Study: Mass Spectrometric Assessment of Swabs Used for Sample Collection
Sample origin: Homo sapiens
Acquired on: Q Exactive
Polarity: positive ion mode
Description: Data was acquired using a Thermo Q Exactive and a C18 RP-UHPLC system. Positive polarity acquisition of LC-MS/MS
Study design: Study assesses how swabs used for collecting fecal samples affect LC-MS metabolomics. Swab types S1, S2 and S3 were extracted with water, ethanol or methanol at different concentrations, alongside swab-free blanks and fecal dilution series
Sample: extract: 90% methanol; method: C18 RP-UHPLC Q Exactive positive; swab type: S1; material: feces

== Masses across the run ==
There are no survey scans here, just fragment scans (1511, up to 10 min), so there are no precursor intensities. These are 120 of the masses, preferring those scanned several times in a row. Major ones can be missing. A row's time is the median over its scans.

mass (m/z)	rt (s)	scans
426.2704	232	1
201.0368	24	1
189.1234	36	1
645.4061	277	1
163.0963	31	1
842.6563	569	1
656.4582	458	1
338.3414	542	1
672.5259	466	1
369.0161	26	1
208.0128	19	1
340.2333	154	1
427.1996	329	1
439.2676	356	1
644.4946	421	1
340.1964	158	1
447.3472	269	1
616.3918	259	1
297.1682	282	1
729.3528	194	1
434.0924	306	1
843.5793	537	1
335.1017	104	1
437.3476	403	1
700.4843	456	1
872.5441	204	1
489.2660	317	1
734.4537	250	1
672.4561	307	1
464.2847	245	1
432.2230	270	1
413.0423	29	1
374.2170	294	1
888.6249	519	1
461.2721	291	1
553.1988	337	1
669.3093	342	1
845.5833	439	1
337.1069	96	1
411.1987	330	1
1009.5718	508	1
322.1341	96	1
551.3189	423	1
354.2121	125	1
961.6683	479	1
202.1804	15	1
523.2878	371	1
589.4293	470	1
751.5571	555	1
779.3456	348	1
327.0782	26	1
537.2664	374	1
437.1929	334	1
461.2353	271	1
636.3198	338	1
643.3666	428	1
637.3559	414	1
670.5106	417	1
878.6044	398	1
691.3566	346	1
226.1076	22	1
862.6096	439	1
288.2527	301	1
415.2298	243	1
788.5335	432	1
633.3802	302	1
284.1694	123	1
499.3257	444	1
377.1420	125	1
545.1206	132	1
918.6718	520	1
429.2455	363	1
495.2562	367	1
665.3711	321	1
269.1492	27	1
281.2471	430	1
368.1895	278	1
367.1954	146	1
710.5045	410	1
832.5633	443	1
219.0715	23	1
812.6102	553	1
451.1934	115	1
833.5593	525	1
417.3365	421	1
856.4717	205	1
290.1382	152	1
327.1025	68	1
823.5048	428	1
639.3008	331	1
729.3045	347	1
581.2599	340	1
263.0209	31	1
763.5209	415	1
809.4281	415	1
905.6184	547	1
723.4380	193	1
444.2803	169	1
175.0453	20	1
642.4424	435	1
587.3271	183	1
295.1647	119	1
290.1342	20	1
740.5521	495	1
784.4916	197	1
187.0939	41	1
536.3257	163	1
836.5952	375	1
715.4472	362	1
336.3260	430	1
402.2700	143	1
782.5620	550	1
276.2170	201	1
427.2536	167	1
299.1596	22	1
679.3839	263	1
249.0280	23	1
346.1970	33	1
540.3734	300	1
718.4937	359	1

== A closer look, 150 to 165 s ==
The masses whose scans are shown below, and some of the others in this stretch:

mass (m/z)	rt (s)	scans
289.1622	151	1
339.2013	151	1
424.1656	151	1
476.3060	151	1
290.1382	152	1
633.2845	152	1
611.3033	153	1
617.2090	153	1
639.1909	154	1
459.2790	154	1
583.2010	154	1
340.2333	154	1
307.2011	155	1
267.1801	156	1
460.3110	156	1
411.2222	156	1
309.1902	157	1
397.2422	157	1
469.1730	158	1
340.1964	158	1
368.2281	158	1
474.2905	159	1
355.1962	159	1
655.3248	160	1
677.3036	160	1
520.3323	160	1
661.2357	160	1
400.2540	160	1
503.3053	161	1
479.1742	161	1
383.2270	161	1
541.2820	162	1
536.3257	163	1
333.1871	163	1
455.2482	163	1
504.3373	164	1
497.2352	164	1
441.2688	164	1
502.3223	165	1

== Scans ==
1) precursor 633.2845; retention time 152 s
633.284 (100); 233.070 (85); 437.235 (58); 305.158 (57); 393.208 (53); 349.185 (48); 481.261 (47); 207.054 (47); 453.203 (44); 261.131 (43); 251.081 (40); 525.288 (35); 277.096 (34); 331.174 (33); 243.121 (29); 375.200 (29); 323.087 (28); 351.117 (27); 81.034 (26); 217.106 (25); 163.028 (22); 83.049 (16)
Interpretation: Low-mass fragments fit 83.049 C5H7O+, 81.034 C5H5O+.

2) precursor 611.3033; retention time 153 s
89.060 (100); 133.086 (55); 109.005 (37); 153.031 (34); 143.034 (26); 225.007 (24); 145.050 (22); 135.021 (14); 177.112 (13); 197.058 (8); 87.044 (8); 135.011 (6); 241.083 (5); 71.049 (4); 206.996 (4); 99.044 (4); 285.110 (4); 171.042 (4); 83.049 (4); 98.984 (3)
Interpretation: Low-mass fragments fit 145.050 C6H9O4+, 143.034 C6H7O4+, 89.060 C4H9O2+, 87.044 C4H7O2+.

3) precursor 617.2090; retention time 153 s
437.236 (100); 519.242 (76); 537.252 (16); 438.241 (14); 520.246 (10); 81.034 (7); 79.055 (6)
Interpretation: Losses from the precursor: SO3 to 537.252. Low-mass fragments fit 81.034 C5H5O+, 79.055 C6H7+.

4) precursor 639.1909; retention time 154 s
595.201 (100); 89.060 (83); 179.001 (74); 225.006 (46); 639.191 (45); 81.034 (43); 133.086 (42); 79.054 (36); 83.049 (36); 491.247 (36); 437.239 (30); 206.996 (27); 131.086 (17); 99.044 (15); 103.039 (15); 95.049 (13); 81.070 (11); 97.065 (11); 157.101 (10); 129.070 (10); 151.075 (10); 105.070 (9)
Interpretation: Losses from the precursor: CO2 to 595.201. Low-mass fragments fit 157.101 C12H13+, 131.086 C10H11+, 129.070 C10H9+, 105.070 C8H9+, 103.039 C4H7O3+, 99.044 C5H7O2+, 97.065 C6H9O+, 95.049 C6H7O+, 89.060 C4H9O2+, 83.049 C5H7O+, 81.070 C6H9+, 81.034 C5H5O+, 79.054 C6H7+.

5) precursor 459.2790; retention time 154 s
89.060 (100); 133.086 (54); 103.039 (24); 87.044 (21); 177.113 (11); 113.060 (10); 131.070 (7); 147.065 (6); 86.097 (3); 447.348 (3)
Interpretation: [M+H]+ of C20H42O11, probably decaethylene glycol, OCCOCCOCCOCCOCCOCCOCCOCCOCCOCCO. Confidence 0.78.
Peak formulas, by exact mass: 177.113 = C8H17O4+ (piece *CCOCCOCCOCCO); 147.065 = C6H11O4+; 131.070 = C6H11O3+; 113.060 = C6H9O2+; 103.039 = C4H7O3+; 89.060 = C4H9O2+ (piece *CCOCCO); 87.044 = C4H7O2+
Chance of each structure for C20H42O11 [M+H]+: decaethylene glycol, OCCOCCOCCOCCOCCOCCOCCOCCOCCOCCO (78%); something else (22%)

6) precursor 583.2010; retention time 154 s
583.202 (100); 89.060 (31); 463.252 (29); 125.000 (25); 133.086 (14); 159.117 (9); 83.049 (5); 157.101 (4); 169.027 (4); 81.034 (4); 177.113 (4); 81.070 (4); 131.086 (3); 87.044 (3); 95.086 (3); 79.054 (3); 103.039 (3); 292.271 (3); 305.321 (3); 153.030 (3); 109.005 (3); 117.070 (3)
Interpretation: Low-mass fragments fit 159.117 C12H15+, 157.101 C12H13+, 153.030 C6H5N2O3+, 131.086 C10H11+, 117.070 C9H9+, 103.039 C4H7O3+, 95.086 C7H11+, 89.060 C4H9O2+, 87.044 C4H7O2+, 83.049 C5H7O+, 81.070 C6H9+, 81.034 C5H5O+, 79.054 C6H7+.

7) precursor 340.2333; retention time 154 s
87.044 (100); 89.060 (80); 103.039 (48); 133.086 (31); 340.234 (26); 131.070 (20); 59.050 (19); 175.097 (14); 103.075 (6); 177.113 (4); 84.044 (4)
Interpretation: Best ion formula, uncertain: C15H34NO7+. The call may need more than this one scan. Confidence 0.71.
Peak formulas, by exact mass: 340.234 = precursor; 177.113 = C8H17O4+; 175.097 = C8H15O4+; 131.070 = C6H11O3+; 103.075 = C5H11O2+; 103.039 = C4H7O3+; 89.060 = C4H9O2+; 87.044 = C4H7O2+; 59.050 = C3H7O+
Chance of each structure for C15H30O7 [M+NH4]+: C=CCOCCOCCOCCOCCOCCOCCO (15%); C=C(C)OCCOCCOCCOCCOCCOCCO (3%); something else (82%)

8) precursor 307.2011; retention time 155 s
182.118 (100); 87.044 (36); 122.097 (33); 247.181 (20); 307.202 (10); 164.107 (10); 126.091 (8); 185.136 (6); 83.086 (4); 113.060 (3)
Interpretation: Ion C17H27N2O3+, likely [M+H]+ of C17H26N2O3; structure open. Confidence 0.77.
Peak formulas, by exact mass: 307.202 = precursor; 247.181 = C15H23N2O+ (loss of C2H4O2); 182.118 = C10H16NO2+; 164.107 = C10H14NO+; 126.091 = C7H12NO+; 122.097 = C8H12N+; 87.044 = C4H7O2+

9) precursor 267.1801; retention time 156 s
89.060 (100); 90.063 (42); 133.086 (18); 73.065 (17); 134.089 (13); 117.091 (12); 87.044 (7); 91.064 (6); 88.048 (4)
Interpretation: Ion C12H27O6+, likely [M+H]+ of C12H26O6; structure open. Confidence 0.99.
Peak formulas, by exact mass: 117.091 = C6H13O2+; 89.060 = C4H9O2+; 87.044 = C4H7O2+; 73.065 = C4H9O+
Chance of each structure for C12H26O6 [M+H]+: 3,6,9,12,15-Pentaoxaheptadecan-1-ol, CCOCCOCCOCCOCCOCCO (45%); something else (55%)

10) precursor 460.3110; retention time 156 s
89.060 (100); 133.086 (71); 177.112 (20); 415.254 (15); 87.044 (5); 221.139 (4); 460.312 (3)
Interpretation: Tentatively PEG-10EO, CCOCCOCCOCCOCCOCCOCCOCCOCCOCCO (C20H42O10, [M+NH4]+). Confidence 0.55.
Peak formulas, by exact mass: 460.312 = precursor; 415.254 = C18H39O10+ (loss of C2H7N); 177.112 = C8H17O4+; 89.060 = C4H9O2+; 87.044 = C4H7O2+
Chance of each structure for C20H42O10 [M+NH4]+: PEG-10EO, CCOCCOCCOCCOCCOCCOCCOCCOCCOCCO (55%); something else (45%)

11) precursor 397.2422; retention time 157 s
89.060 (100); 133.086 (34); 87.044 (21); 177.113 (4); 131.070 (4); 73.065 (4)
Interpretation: Best ion formula, uncertain: C18H37O9+. A better scan would help confirm this. Confidence 0.86.
Peak formulas, by exact mass: 177.113 = C8H17O4+; 89.060 = C4H9O2+; 87.044 = C4H7O2+
Chance of each structure: Nonaethylene glycol, OCCOCCOCCOCCOCCOCCOCCOCCOCCO as [M+H-H2O]+ (24%); C=COCCOCCOCCOCCOCCOCCOCCOCCO as [M+H]+ (18%); 1,4,7,10,13,16,19,22,25-nonaoxacycloheptacosane, C1COCCOCCOCCOCCOCCOCCOCCOCCO1 as [M+H]+ (9%); CCOCCOCCOCCOCCOCCOCCOCCC(=O)OC as [M+H]+ (5%); something else (44%)

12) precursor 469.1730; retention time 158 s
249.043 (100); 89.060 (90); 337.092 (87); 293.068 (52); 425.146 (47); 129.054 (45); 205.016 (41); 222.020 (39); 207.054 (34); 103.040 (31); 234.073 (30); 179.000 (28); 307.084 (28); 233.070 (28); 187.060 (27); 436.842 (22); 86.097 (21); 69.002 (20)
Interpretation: Candidate ion formulas, none certain: C23H30KN2O6+, score 0.15. Low-mass fragments fit 129.054 C6H9O3+, 103.040 C4H7O3+, 89.060 C4H9O2+, 86.097 C5H12N+.

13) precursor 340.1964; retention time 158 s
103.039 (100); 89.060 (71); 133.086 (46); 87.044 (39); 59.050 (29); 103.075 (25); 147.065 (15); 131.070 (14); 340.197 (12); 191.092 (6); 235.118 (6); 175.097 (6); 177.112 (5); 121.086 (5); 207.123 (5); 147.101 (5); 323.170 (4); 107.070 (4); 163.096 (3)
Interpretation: Tentatively 1,4,7,10,13,16,19-heptaoxacyclohenicosan-2-one, O=C1COCCOCCOCCOCCOCCOCCO1 (C14H26O8, [M+NH4]+). Confidence 0.64.
Peak formulas, by exact mass: 340.197 = precursor; 323.170 = C14H27O8+ (loss of NH3); 235.118 = C10H19O6+; 207.123 = C9H19O5+; 191.092 = C8H15O5+; 177.112 = C8H17O4+; 175.097 = C8H15O4+; 147.101 = C7H15O3+; 147.065 = C6H11O4+; 131.070 = C6H11O3+; 121.086 = C5H13O3+; 103.075 = C5H11O2+; 103.039 = C4H7O3+; 89.060 = C4H9O2+; 87.044 = C4H7O2+; 59.050 = C3H7O+
Chance of each structure for C14H26O8 [M+NH4]+: 1,4,7,10,13,16,19-heptaoxacyclohenicosan-2-one, O=C1COCCOCCOCCOCCOCCOCCO1 (64%); something else (36%)

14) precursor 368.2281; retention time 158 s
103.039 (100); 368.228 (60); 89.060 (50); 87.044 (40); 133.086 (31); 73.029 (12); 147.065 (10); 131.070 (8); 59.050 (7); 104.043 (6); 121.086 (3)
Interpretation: Candidate ion formulas, none certain: C16H34NO8+, score 0.57. If C16H34NO8+: fragments: 147.065 C6H11O4+, 131.070 C6H11O3+, 103.039 C4H7O3+, 89.060 C4H9O2+, 87.044 C4H7O2+, 73.029 C3H5O2+, 59.050 C3H7O+.

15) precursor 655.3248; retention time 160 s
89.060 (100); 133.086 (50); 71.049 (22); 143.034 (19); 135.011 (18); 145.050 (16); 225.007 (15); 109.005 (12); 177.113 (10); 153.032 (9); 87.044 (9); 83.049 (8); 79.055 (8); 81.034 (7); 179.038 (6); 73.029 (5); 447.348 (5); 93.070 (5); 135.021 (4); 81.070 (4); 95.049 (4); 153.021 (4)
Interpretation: Low-mass fragments fit 145.050 C6H9O4+, 143.034 C6H7O4+, 89.060 C4H9O2+, 87.044 C4H7O2+, 83.049 C5H7O+, 81.034 C5H5O+, 79.055 C6H7+, 71.049 C4H7O+.

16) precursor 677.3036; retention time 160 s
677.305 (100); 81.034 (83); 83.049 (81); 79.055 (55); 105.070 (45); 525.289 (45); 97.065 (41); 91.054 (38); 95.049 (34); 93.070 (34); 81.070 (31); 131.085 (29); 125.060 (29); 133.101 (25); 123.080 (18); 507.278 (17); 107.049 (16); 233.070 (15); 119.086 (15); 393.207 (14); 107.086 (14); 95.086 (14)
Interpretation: Low-mass fragments fit 131.085 C10H11+, 125.060 C7H9O2+, 123.080 C8H11O+, 119.086 C9H11+, 107.086 C8H11+, 107.049 C7H7O+, 105.070 C8H9+, 97.065 C6H9O+, 95.086 C7H11+, 95.049 C6H7O+, 93.070 C7H9+, 91.054 C7H7+, 83.049 C5H7O+, 81.070 C6H9+, 81.034 C5H5O+, 79.055 C6H7+.

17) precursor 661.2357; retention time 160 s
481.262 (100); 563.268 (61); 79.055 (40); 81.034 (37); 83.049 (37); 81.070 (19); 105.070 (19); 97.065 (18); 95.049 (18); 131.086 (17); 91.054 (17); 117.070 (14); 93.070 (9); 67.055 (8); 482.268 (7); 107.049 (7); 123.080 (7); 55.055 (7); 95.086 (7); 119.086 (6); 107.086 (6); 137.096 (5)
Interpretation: Low-mass fragments fit 137.096 C9H13O+, 131.086 C10H11+, 119.086 C9H11+, 117.070 C9H9+, 107.086 C8H11+, 107.049 C7H7O+, 105.070 C8H9+, 97.065 C6H9O+, 95.086 C7H11+, 95.049 C6H7O+, 93.070 C7H9+, 91.054 C7H7+, 83.049 C5H7O+, 81.070 C6H9+, 81.034 C5H5O+, 79.055 C6H7+, 67.055 C5H7+, 55.055 C4H7+.

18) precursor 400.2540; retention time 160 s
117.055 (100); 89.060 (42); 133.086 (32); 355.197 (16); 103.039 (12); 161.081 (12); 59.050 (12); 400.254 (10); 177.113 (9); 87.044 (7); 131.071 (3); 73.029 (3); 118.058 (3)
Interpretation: Ion C17H38NO9+, likely [M+NH4]+ of C17H34O9; structure open. Confidence 0.87.
Peak formulas, by exact mass: 400.254 = precursor; 355.197 = C15H31O9+ (loss of C2H7N); 177.113 = C8H17O4+; 161.081 = C7H13O4+; 117.055 = C5H9O3+; 103.039 = C4H7O3+; 89.060 = C4H9O2+; 87.044 = C4H7O2+; 59.050 = C3H7O+
Chance of each structure for C17H34O9 [M+NH4]+: CCOCCOCCOCCOCCOCCOCCOCC(=O)OC (50%); CCOC(=O)CCOCCOCCOCCOCCOCCOCCO (14%); something else (36%)

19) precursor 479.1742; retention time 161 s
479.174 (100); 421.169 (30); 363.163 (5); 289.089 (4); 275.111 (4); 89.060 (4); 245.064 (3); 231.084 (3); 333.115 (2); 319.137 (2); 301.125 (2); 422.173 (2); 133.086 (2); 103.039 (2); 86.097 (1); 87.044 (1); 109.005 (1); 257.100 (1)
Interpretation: Candidate ion formulas, none certain: C18H32NaO13+, score 0.17. Low-mass fragments fit 103.039 C4H7O3+, 89.060 C4H9O2+.

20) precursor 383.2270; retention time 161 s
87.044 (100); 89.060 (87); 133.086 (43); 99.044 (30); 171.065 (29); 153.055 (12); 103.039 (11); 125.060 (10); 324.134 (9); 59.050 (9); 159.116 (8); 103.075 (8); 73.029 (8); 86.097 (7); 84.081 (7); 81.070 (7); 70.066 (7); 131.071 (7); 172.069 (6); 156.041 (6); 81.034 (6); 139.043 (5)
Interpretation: Comes out with scan 18, and the two masses fit one molecule, C17H34O9, as [M+NH4]+ there and [M+H]+ here. So this ion is probably C17H35O9+.
Peak formulas, by exact mass: 171.065 = C8H11O4+; 159.116 = C12H15+; 153.055 = C8H9O3+; 131.071 = C6H11O3+; 125.060 = C7H9O2+; 103.075 = C5H11O2+; 103.039 = C4H7O3+; 99.044 = C5H7O2+; 89.060 = C4H9O2+; 87.044 = C4H7O2+; 81.070 = C6H9+; 81.034 = C5H5O+; 73.029 = C3H5O2+; 59.050 = C3H7O+

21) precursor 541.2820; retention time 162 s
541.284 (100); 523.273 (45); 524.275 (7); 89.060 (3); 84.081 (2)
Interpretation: Ion C22H46NaO13+, likely [M+Na]+ of C22H46O13; structure open. A better scan would help confirm this. Confidence 0.70.
Peak formulas, by exact mass: 541.284 = precursor; 523.273 = C22H44NaO12+ (loss of H2O); 89.060 = C4H9O2+
Chance of each structure for C22H46O13 [M+Na]+: OCCOCCOCCOCCOCCOCCOCCOCCOCCOCCOCC(O)O (in silico) (7%); OCCOCCOCCOCCOCCOCCOCCOCCOCCOCCOCCOO (in silico) (5%); something else (88%)

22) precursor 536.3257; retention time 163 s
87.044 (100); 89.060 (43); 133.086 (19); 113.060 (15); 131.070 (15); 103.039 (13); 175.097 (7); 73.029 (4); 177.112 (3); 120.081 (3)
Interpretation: Appears at about the same time as scan 21, and together they fit one molecule, C22H46O13, as [M+Na]+ there and [M+NH4]+ here. So this ion is probably C22H50NO13+.
Peak formulas, by exact mass: 175.097 = C8H15O4+; 131.070 = C6H11O3+; 113.060 = C6H9O2+; 103.039 = C4H7O3+; 89.060 = C4H9O2+; 87.044 = C4H7O2+; 73.029 = C3H5O2+

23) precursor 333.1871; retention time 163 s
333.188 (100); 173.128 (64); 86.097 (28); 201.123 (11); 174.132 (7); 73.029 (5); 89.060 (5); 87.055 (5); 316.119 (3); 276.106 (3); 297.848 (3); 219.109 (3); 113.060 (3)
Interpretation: Low-mass fragments fit 89.060 C4H9O2+, 87.055 C3H7N2O+, 86.097 C5H12N+, 73.029 C3H5O2+.

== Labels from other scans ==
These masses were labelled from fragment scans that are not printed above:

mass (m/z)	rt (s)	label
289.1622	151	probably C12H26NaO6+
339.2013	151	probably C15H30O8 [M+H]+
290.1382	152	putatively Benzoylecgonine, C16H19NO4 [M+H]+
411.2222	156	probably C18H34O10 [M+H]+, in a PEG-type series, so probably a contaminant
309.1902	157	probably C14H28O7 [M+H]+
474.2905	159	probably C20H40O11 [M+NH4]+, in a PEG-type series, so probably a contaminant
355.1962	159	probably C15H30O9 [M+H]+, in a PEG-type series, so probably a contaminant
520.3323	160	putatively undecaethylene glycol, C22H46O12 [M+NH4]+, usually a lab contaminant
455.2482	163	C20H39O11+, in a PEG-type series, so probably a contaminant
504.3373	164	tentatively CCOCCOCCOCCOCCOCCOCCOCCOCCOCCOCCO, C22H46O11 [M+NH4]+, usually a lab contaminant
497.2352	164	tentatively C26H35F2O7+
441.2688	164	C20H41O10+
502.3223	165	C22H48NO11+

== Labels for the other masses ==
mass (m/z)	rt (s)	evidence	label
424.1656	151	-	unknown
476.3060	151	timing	probably [M+NH4]+ of the molecule that gives 459.2790 (likely decaethylene glycol), usually a lab contaminant
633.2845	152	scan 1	unknown
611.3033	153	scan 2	unknown
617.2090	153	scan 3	unknown
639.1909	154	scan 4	unknown
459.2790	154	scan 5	likely decaethylene glycol, C20H42O11 [M+H]+, usually a lab contaminant
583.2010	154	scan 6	unknown
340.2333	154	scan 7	tentatively C15H34NO7+
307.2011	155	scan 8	probably C17H26N2O3 [M+H]+
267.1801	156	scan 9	probably C12H26O6 [M+H]+
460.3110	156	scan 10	tentatively PEG-10EO, C20H42O10 [M+NH4]+, usually a lab contaminant
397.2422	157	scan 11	tentatively C18H37O9+
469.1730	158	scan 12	unknown
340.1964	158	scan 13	tentatively 1,4,7,10,13,16,19-heptaoxacyclohenicosan-2-one, C14H26O8 [M+NH4]+, usually a lab contaminant
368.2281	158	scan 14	unknown
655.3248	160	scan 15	unknown
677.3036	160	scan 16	unknown
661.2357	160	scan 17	unknown
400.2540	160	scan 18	probably C17H34O9 [M+NH4]+, in a PEG-type series, so probably a contaminant
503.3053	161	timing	probably [M+H]+ of the molecule that gives 520.3323 (putatively undecaethylene glycol), usually a lab contaminant
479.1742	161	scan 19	unknown
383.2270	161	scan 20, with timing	probably [M+H]+ of the molecule that gives 400.2540 (C17H34O9), in a PEG-type series, so probably a contaminant
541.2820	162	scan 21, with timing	probably [M+Na]+ of the molecule that gives 536.3257 (C22H46O13)
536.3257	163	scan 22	probably C22H46O13 [M+NH4]+
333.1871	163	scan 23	unknown

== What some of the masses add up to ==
- At 154 s, 2 masses probably come from one molecule, likely decaethylene glycol (C20H42O11), usually a lab contaminant: 459.2790 [M+H]+ and 476.3060 [M+NH4]+.
- At 160 s, 2 masses probably come from one molecule, putatively undecaethylene glycol (C22H46O12), usually a lab contaminant: 520.3323 [M+NH4]+ and 503.3053 [M+H]+.
- At 160 s, 2 masses probably come from one molecule, C17H34O9, in a PEG-type series, so probably a contaminant: 400.2540 [M+NH4]+ and 383.2270 [M+H]+.
- At 163 s, 2 masses probably come from one molecule, C22H46O13: 536.3257 [M+NH4]+ and 541.2820 [M+Na]+.